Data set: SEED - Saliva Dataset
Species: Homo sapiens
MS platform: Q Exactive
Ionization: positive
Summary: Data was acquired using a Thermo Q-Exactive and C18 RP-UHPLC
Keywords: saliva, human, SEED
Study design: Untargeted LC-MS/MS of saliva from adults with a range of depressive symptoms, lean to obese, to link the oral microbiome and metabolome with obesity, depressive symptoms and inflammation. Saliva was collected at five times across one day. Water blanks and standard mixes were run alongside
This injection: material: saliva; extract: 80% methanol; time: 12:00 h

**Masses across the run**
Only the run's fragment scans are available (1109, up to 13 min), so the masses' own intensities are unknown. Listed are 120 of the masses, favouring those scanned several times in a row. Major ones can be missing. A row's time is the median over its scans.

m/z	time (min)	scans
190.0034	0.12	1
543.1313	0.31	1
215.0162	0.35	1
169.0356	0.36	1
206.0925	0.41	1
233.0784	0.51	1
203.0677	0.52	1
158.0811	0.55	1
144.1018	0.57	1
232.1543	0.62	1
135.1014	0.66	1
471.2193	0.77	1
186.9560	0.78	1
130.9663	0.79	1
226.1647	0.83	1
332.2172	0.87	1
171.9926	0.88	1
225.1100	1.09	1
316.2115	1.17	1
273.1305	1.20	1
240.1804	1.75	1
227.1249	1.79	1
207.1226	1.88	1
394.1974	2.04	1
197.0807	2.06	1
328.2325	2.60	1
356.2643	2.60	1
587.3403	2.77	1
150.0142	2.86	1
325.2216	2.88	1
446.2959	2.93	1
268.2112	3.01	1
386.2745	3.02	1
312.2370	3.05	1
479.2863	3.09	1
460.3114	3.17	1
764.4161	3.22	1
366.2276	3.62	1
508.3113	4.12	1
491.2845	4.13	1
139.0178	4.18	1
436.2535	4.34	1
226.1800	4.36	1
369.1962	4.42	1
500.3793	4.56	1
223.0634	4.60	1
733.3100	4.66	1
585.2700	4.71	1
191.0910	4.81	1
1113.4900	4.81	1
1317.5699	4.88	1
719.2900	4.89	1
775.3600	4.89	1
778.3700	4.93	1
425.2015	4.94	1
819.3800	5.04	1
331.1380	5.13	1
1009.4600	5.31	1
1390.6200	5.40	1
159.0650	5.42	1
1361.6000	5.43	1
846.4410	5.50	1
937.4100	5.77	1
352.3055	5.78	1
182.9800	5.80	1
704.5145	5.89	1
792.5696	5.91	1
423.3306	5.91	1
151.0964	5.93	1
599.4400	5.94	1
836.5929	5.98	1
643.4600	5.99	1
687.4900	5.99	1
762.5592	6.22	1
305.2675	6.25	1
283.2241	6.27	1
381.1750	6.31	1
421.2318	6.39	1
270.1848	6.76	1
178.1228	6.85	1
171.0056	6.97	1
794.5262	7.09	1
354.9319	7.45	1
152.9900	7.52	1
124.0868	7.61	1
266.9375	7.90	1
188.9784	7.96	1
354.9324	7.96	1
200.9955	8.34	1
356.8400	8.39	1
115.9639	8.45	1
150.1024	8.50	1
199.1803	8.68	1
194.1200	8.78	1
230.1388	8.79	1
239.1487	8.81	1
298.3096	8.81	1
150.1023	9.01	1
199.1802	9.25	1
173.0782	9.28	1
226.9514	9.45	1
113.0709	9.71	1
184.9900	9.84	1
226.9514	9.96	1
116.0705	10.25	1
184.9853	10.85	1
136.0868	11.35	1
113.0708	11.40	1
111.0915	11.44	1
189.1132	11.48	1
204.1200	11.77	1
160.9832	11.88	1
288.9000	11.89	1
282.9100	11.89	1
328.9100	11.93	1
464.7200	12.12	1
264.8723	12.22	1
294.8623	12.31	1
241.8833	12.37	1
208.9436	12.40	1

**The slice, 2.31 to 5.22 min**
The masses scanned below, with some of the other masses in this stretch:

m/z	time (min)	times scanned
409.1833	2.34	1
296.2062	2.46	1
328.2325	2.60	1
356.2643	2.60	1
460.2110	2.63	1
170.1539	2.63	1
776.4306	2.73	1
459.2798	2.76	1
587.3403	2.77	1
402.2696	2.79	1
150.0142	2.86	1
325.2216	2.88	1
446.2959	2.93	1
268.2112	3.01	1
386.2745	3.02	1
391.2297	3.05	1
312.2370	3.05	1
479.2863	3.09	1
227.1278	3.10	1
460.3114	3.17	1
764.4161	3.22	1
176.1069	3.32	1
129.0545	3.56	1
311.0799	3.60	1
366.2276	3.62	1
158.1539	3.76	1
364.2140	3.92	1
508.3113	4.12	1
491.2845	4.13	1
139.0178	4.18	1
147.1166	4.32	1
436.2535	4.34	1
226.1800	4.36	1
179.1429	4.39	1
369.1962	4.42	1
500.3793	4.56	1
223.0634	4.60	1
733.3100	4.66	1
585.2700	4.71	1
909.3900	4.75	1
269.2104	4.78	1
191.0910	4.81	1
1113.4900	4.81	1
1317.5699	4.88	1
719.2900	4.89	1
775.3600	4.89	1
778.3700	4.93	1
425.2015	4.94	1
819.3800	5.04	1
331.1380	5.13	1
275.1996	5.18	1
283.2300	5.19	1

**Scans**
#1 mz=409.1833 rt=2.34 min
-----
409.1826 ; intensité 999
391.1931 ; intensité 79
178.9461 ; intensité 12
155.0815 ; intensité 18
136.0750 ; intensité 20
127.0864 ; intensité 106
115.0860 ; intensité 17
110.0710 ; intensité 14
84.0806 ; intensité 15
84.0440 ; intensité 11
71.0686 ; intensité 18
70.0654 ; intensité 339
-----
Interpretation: By mass alone: 155.0815 C7H11N2O2+, 127.0864 C6H11N2O+, 115.0860 C5H11N2O+, 70.0654 C4H8N+. Ranked ion formulas (unconfirmed): C17H25N6O6+ 0.10. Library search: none.

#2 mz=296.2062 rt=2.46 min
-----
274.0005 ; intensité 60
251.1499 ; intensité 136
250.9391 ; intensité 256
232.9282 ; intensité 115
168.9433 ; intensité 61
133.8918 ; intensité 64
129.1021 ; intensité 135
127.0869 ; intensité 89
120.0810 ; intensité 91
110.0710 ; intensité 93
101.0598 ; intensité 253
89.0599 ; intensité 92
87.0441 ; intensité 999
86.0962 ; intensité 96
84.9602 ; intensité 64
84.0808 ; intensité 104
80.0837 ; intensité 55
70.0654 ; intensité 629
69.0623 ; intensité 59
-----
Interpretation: Ion formula probably C13H30NO6+. This scan alone may not settle the call. Confidence 0.89.
Assigned peaks: 87.0441: C4H7O2+; 89.0599: C4H9O2+; 101.0598: C5H9O2+; 251.1499: C11H23O6+

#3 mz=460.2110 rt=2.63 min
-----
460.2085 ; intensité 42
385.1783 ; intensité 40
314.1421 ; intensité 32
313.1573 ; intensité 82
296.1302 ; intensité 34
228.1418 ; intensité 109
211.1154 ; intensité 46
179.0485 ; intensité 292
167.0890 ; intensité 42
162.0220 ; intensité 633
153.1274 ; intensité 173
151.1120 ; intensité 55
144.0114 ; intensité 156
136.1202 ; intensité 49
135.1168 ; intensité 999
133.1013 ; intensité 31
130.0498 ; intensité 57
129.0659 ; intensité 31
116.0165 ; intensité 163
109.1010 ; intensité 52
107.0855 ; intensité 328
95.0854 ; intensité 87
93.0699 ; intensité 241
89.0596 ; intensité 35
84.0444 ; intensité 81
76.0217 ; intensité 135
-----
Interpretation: Likely formula C20H33N3O7S ([M+H]+, ion C20H34N3O7S+). Confidence 0.75. Likely class: Carboxylic acids and derivatives.
Assigned peaks: 76.0217: C2H6NS+; 84.0444: C4H6NO+; 93.0699: C7H9+; 95.0854: C7H11+; 107.0855: C8H11+; 109.1010: C8H13+; 116.0165: C4H6NOS+; 130.0498: C5H8NO3+; 135.1168: C10H15+; 144.0114: C5H6NO2S+; 151.1120: C10H15O+; 153.1274: C10H17O+; 162.0220: C5H8NO3S+; 167.0890: C10H15S+; 211.1154: C12H19OS+; 228.1418: C12H22NOS+; 313.1573: C15H25N2O3S+; 385.1783: C18H29N2O5S+; 460.2085: C20H34N3O7S+ precursor

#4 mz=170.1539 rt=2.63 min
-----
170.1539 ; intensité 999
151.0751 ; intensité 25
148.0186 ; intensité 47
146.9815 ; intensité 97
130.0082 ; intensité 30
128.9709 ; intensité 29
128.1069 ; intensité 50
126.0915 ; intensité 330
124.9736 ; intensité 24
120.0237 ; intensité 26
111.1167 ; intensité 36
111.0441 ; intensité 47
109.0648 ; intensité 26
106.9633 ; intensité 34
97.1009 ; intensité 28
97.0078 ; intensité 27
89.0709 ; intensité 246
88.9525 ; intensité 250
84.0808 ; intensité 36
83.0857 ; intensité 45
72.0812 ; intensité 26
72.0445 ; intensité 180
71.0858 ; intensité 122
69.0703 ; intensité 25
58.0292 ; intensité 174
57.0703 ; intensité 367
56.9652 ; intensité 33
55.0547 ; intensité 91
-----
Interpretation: Likely formula C10H19NO ([M+H]+, ion C10H20NO+). Confidence 0.83.
Assigned peaks: 55.0547: C4H7+; 57.0703: C4H9+; 58.0292: C2H4NO+; 69.0703: C5H9+; 71.0858: C5H11+; 72.0445: C3H6NO+; 72.0812: C4H10N+; 83.0857: C6H11+; 84.0808: C5H10N+; 97.1009: C7H13+; 111.1167: C8H15+; 126.0915: C7H12NO+; 128.1069: C7H14NO+; 170.1539: C10H20NO+ precursor

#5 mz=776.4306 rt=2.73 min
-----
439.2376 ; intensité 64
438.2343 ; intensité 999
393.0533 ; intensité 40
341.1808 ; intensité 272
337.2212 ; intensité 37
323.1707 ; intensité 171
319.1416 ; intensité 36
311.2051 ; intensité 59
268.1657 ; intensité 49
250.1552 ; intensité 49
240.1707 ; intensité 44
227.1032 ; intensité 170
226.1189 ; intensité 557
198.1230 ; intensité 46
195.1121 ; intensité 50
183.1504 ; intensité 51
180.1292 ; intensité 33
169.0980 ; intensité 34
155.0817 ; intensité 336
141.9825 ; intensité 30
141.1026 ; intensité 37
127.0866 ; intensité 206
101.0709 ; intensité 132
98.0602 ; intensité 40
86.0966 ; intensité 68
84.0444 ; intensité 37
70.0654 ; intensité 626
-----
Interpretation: By mass alone: 155.0817 C7H11N2O2+, 127.0866 C6H11N2O+, 101.0709 C4H9N2O+, 86.0966 C5H12N+, 70.0654 C4H8N+. No confident formula. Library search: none.

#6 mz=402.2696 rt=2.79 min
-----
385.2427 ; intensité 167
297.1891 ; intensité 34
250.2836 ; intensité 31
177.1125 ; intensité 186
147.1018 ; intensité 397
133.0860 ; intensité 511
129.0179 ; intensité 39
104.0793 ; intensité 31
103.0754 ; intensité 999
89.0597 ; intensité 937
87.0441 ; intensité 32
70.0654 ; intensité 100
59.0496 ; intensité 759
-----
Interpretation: Tentatively COCCOCCOCCOCCOCCOCCOCCOCCO (C17H36O9, [M+NH4]+). Confidence 0.70. Likely class: Organooxygen compounds.
Assigned peaks: 59.0496: C3H7O+; 89.0597: C4H9O2+; 103.0754: C5H11O2+; 133.0860: C6H13O3+; 147.1018: C7H15O3+; 177.1125: C8H17O4+; 385.2427: C17H37O9+
Candidates for C17H36O9 [M+NH4]+, with the chance of each: 0.70 COCCOCCOCCOCCOCCOCCOCCOCCO; 0.30 something else

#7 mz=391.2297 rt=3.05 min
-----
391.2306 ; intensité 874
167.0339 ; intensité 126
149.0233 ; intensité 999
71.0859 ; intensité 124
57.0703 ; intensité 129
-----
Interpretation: The ion is C17H36NaO8+. This ion alone may not settle the call.

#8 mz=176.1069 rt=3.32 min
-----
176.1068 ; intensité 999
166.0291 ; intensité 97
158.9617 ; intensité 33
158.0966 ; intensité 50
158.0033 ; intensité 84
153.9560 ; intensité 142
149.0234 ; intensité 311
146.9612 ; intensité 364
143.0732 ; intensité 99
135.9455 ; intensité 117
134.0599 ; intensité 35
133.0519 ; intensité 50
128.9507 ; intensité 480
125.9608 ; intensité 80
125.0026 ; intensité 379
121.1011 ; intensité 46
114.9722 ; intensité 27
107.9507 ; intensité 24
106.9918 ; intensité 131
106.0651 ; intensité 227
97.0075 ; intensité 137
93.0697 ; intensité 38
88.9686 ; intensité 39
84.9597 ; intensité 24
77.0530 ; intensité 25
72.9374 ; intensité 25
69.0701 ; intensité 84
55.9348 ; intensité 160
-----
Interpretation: Ion formula probably C11H14NO+. This ion alone may not settle the call. Some main peaks are unassigned, so the spectrum may be mixed.

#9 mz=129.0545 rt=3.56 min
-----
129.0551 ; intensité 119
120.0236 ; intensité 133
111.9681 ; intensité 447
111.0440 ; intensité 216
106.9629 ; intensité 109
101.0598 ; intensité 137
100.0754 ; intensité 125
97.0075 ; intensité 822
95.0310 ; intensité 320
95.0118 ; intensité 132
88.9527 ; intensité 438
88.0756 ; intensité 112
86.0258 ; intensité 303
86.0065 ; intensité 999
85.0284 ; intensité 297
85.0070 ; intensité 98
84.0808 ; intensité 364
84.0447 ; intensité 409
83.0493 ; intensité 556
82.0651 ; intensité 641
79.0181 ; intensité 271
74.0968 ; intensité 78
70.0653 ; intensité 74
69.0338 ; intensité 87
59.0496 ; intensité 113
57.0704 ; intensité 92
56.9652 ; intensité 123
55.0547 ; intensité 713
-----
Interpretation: Neutral losses: H2O to 111.0440, CO to 101.0598, CH2O2 to 83.0493, C2H2O3 to 55.0547. By mass alone: 111.0440 C6H7O2+, 101.0598 C5H9O2+, 85.0284 C4H5O2+, 84.0447 C4H6NO+, 83.0493 C5H7O+, 69.0338 C4H5O+, 59.0496 C3H7O+, 57.0704 C4H9+, 55.0547 C4H7+. No confident formula. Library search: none.

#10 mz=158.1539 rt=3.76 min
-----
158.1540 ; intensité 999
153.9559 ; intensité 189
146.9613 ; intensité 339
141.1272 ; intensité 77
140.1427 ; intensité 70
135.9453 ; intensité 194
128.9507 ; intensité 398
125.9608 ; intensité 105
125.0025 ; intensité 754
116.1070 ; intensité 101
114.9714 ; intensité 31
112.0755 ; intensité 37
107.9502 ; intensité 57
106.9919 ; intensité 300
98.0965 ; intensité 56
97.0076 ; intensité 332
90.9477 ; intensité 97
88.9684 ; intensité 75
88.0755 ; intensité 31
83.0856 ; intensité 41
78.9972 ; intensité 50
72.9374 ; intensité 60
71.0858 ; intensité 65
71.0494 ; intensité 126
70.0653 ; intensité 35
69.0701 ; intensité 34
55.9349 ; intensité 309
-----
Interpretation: The ion is C9H20NO+. This scan alone may not settle the call. Some main peaks are unassigned, so the spectrum may be mixed.

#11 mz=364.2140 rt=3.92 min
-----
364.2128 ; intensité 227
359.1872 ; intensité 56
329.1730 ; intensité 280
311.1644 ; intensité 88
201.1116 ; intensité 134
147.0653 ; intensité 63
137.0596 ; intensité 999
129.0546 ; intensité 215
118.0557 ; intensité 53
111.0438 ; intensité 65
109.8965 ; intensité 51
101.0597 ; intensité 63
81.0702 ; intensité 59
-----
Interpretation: By mass alone: 147.0653 C6H11O4+, 129.0546 C6H9O3+, 111.0438 C6H7O2+, 101.0597 C5H9O2+, 81.0702 C6H9+. No confident formula. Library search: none.

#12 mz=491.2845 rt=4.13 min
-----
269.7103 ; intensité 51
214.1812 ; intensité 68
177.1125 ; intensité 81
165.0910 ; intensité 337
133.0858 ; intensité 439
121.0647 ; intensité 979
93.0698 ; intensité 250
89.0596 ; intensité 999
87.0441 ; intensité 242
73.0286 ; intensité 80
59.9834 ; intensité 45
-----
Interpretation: [M+H]+ of C24H42O10, probably OCCOCCOCCOCCOCCOCCOCCOCCOCCOc1ccccc1. Confidence 0.72.
Assigned peaks: 73.0286: C3H5O2+; 87.0441: C4H7O2+; 89.0596: C4H9O2+ from *CCOCCO; 93.0698: C7H9+; 121.0647: C8H9O+ from *CCOc1ccccc1; 133.0858: C6H13O3+ from *CCOCCOCCO; 165.0910: C10H13O2+ from *CCOCCOc1ccccc1; 177.1125: C8H17O4+ from *CCOCCOCCOCCO
Candidates for C24H42O10 [M+H]+, with the chance of each: 0.72 OCCOCCOCCOCCOCCOCCOCCOCCOCCOc1ccccc1; 0.28 something else

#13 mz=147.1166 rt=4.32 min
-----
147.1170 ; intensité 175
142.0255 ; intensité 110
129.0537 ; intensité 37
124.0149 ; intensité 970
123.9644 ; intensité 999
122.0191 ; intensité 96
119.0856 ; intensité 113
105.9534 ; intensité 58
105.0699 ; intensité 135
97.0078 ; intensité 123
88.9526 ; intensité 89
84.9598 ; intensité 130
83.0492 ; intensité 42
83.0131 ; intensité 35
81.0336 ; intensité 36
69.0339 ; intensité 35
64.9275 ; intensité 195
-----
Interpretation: The ion is C11H15+. This scan alone may not settle the call. Some main peaks are unassigned, so the spectrum may be mixed.

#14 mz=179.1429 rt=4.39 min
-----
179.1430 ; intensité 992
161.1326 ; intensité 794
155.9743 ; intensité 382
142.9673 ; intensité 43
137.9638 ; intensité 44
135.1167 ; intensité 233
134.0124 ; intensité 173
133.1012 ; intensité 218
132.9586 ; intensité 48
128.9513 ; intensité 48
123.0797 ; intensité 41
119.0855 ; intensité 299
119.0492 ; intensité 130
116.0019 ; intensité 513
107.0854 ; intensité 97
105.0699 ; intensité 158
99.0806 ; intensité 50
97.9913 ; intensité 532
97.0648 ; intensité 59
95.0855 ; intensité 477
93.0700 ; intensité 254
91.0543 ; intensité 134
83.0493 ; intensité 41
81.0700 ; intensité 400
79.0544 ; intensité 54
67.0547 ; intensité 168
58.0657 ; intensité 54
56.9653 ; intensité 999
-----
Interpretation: The ion is C12H19O+. Confidence 1.00.
Assigned peaks: 67.0547: C5H7+; 79.0544: C6H7+; 81.0700: C6H9+; 83.0493: C5H7O+; 91.0543: C7H7+; 93.0700: C7H9+; 95.0855: C7H11+; 97.0648: C6H9O+; 99.0806: C6H11O+; 105.0699: C8H9+; 107.0854: C8H11+; 119.0855: C9H11+; 123.0797: C8H11O+; 133.1012: C10H13+; 135.1167: C10H15+; 161.1326: C12H17+; 179.1430: C12H19O+ precursor

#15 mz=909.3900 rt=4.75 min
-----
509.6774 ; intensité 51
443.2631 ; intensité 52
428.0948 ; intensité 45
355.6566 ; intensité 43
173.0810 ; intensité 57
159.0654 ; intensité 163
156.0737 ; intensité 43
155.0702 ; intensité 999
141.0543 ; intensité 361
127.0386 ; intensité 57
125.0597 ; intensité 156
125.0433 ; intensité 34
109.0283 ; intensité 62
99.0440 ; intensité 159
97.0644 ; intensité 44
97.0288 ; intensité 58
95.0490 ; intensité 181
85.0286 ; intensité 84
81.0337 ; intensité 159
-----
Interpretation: By mass alone: 159.0654 C7H11O4+, 155.0702 C8H11O3+, 141.0543 C7H9O3+, 125.0597 C7H9O2+, 109.0283 C6H5O2+, 99.0440 C5H7O2+, 97.0288 C5H5O2+, 95.0490 C6H7O+, 85.0286 C4H5O2+, 81.0337 C5H5O+. No confident formula. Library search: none.

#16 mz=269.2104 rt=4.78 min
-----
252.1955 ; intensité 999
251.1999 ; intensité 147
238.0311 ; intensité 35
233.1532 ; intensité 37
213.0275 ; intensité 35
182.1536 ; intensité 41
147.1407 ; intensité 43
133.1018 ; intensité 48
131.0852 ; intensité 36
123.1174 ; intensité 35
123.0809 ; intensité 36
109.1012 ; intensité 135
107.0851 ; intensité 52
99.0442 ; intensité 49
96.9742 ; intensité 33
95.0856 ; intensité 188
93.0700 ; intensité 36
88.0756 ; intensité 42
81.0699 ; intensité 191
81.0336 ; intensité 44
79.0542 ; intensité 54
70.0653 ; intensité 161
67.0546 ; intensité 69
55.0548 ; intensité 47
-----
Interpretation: Neutral losses: H2O to 251.1999. By mass alone: 109.1012 C8H13+, 107.0851 C8H11+, 95.0856 C7H11+, 81.0699 C6H9+, 79.0542 C6H7+, 67.0546 C5H7+. No confident formula. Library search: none.

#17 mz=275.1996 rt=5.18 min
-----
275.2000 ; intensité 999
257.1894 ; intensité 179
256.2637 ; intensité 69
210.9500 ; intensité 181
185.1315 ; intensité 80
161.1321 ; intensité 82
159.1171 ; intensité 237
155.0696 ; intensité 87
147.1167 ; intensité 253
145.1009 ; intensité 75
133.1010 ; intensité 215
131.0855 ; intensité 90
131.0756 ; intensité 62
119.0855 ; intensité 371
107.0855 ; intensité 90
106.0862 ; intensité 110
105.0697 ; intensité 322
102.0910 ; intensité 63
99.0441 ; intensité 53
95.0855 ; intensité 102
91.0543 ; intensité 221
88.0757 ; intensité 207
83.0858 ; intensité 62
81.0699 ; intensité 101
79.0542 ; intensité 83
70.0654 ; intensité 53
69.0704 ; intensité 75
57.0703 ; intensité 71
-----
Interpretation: Neutral losses: H2O to 257.1894. By mass alone: 161.1321 C12H17+, 159.1171 C12H15+, 147.1167 C11H15+, 145.1009 C11H13+, 133.1010 C10H13+, 131.0855 C10H11+, 119.0855 C9H11+, 107.0855 C8H11+, 105.0697 C8H9+, 99.0441 C5H7O2+, 95.0855 C7H11+, 91.0543 C7H7+, 83.0858 C6H11+, 81.0699 C6H9+, 79.0542 C6H7+, 70.0654 C4H8N+, 69.0704 C5H9+, 57.0703 C4H9+. No confident formula. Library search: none.

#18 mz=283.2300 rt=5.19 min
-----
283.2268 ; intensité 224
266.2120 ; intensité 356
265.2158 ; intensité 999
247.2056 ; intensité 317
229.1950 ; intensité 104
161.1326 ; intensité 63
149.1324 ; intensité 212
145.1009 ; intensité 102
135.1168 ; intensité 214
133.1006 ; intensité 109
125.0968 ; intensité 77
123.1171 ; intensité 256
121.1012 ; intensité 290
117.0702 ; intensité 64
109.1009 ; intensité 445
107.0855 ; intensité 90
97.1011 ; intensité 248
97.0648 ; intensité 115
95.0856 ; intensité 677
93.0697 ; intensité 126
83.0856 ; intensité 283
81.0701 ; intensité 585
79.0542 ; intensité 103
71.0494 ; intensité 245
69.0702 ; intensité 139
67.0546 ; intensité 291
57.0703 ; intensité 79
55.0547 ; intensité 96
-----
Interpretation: By mass alone: 83.0856 C6H11+, 81.0701 C6H9+, 79.0542 C6H7+, 71.0494 C4H7O+, 69.0702 C5H9+, 67.0546 C5H7+, 57.0703 C4H9+, 55.0547 C4H7+. No confident formula. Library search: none.

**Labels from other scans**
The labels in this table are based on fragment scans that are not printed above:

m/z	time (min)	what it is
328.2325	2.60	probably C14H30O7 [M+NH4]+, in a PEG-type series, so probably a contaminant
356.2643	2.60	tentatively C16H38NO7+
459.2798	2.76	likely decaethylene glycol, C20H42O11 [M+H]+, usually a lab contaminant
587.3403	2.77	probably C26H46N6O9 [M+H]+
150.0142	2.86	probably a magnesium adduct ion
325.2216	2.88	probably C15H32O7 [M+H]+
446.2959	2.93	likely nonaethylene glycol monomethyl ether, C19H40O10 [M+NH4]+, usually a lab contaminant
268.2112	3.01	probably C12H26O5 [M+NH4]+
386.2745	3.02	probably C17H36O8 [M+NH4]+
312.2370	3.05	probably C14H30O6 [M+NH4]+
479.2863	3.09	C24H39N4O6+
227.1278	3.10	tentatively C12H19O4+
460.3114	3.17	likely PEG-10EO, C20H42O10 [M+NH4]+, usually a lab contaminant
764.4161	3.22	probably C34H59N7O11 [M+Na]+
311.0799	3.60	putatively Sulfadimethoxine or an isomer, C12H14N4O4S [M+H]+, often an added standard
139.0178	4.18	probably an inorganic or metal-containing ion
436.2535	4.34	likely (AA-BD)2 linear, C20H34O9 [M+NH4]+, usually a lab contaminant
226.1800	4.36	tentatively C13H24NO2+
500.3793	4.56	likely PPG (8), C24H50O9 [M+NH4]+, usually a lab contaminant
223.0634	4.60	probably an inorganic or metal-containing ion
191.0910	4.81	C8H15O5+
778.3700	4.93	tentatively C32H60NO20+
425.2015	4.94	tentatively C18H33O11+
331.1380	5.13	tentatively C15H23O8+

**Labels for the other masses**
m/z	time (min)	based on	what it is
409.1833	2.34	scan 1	unlabelled
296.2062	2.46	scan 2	tentatively C13H30NO6+
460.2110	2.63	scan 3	probably C20H33N3O7S [M+H]+
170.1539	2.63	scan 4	probably C10H19NO [M+H]+
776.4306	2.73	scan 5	unlabelled
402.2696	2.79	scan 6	tentatively COCCOCCOCCOCCOCCOCCOCCOCCO, C17H36O9 [M+NH4]+, usually a lab contaminant
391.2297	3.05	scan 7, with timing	probably [M+Na]+ of the molecule that gives 386.2745 (C17H36O8)
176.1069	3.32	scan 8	tentatively C11H14NO+ (the spectrum may be mixed)
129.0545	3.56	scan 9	unlabelled
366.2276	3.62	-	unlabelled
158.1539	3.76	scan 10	probably C9H20NO+ (the spectrum may be mixed)
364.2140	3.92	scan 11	unlabelled
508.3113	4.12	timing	probably [M+NH4]+ of the molecule that gives 491.2845 (likely OCCOCCOCCOCCOCCOCCOCCOCCOCCOc1ccccc1), usually a lab contaminant
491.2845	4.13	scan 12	likely OCCOCCOCCOCCOCCOCCOCCOCCOCCOc1ccccc1, C24H42O10 [M+H]+, usually a lab contaminant
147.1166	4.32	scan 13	probably C11H15+ (the spectrum may be mixed)
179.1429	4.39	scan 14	C12H19O+
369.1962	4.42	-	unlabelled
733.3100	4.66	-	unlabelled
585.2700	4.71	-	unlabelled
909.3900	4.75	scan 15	unlabelled
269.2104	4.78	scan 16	unlabelled
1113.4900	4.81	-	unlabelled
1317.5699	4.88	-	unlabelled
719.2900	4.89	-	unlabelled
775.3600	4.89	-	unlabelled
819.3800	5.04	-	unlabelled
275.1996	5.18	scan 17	unlabelled
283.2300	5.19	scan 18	unlabelled

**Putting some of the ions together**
- At 3.02 min, 2 masses probably come from one molecule, C17H36O8: 386.2745 [M+NH4]+ and 391.2297 [M+Na]+.
- At 4.13 min, 2 masses probably come from one molecule, likely OCCOCCOCCOCCOCCOCCOCCOCCOCCOc1ccccc1 (C24H42O10), usually a lab contaminant: 491.2845 [M+H]+ and 508.3113 [M+NH4]+.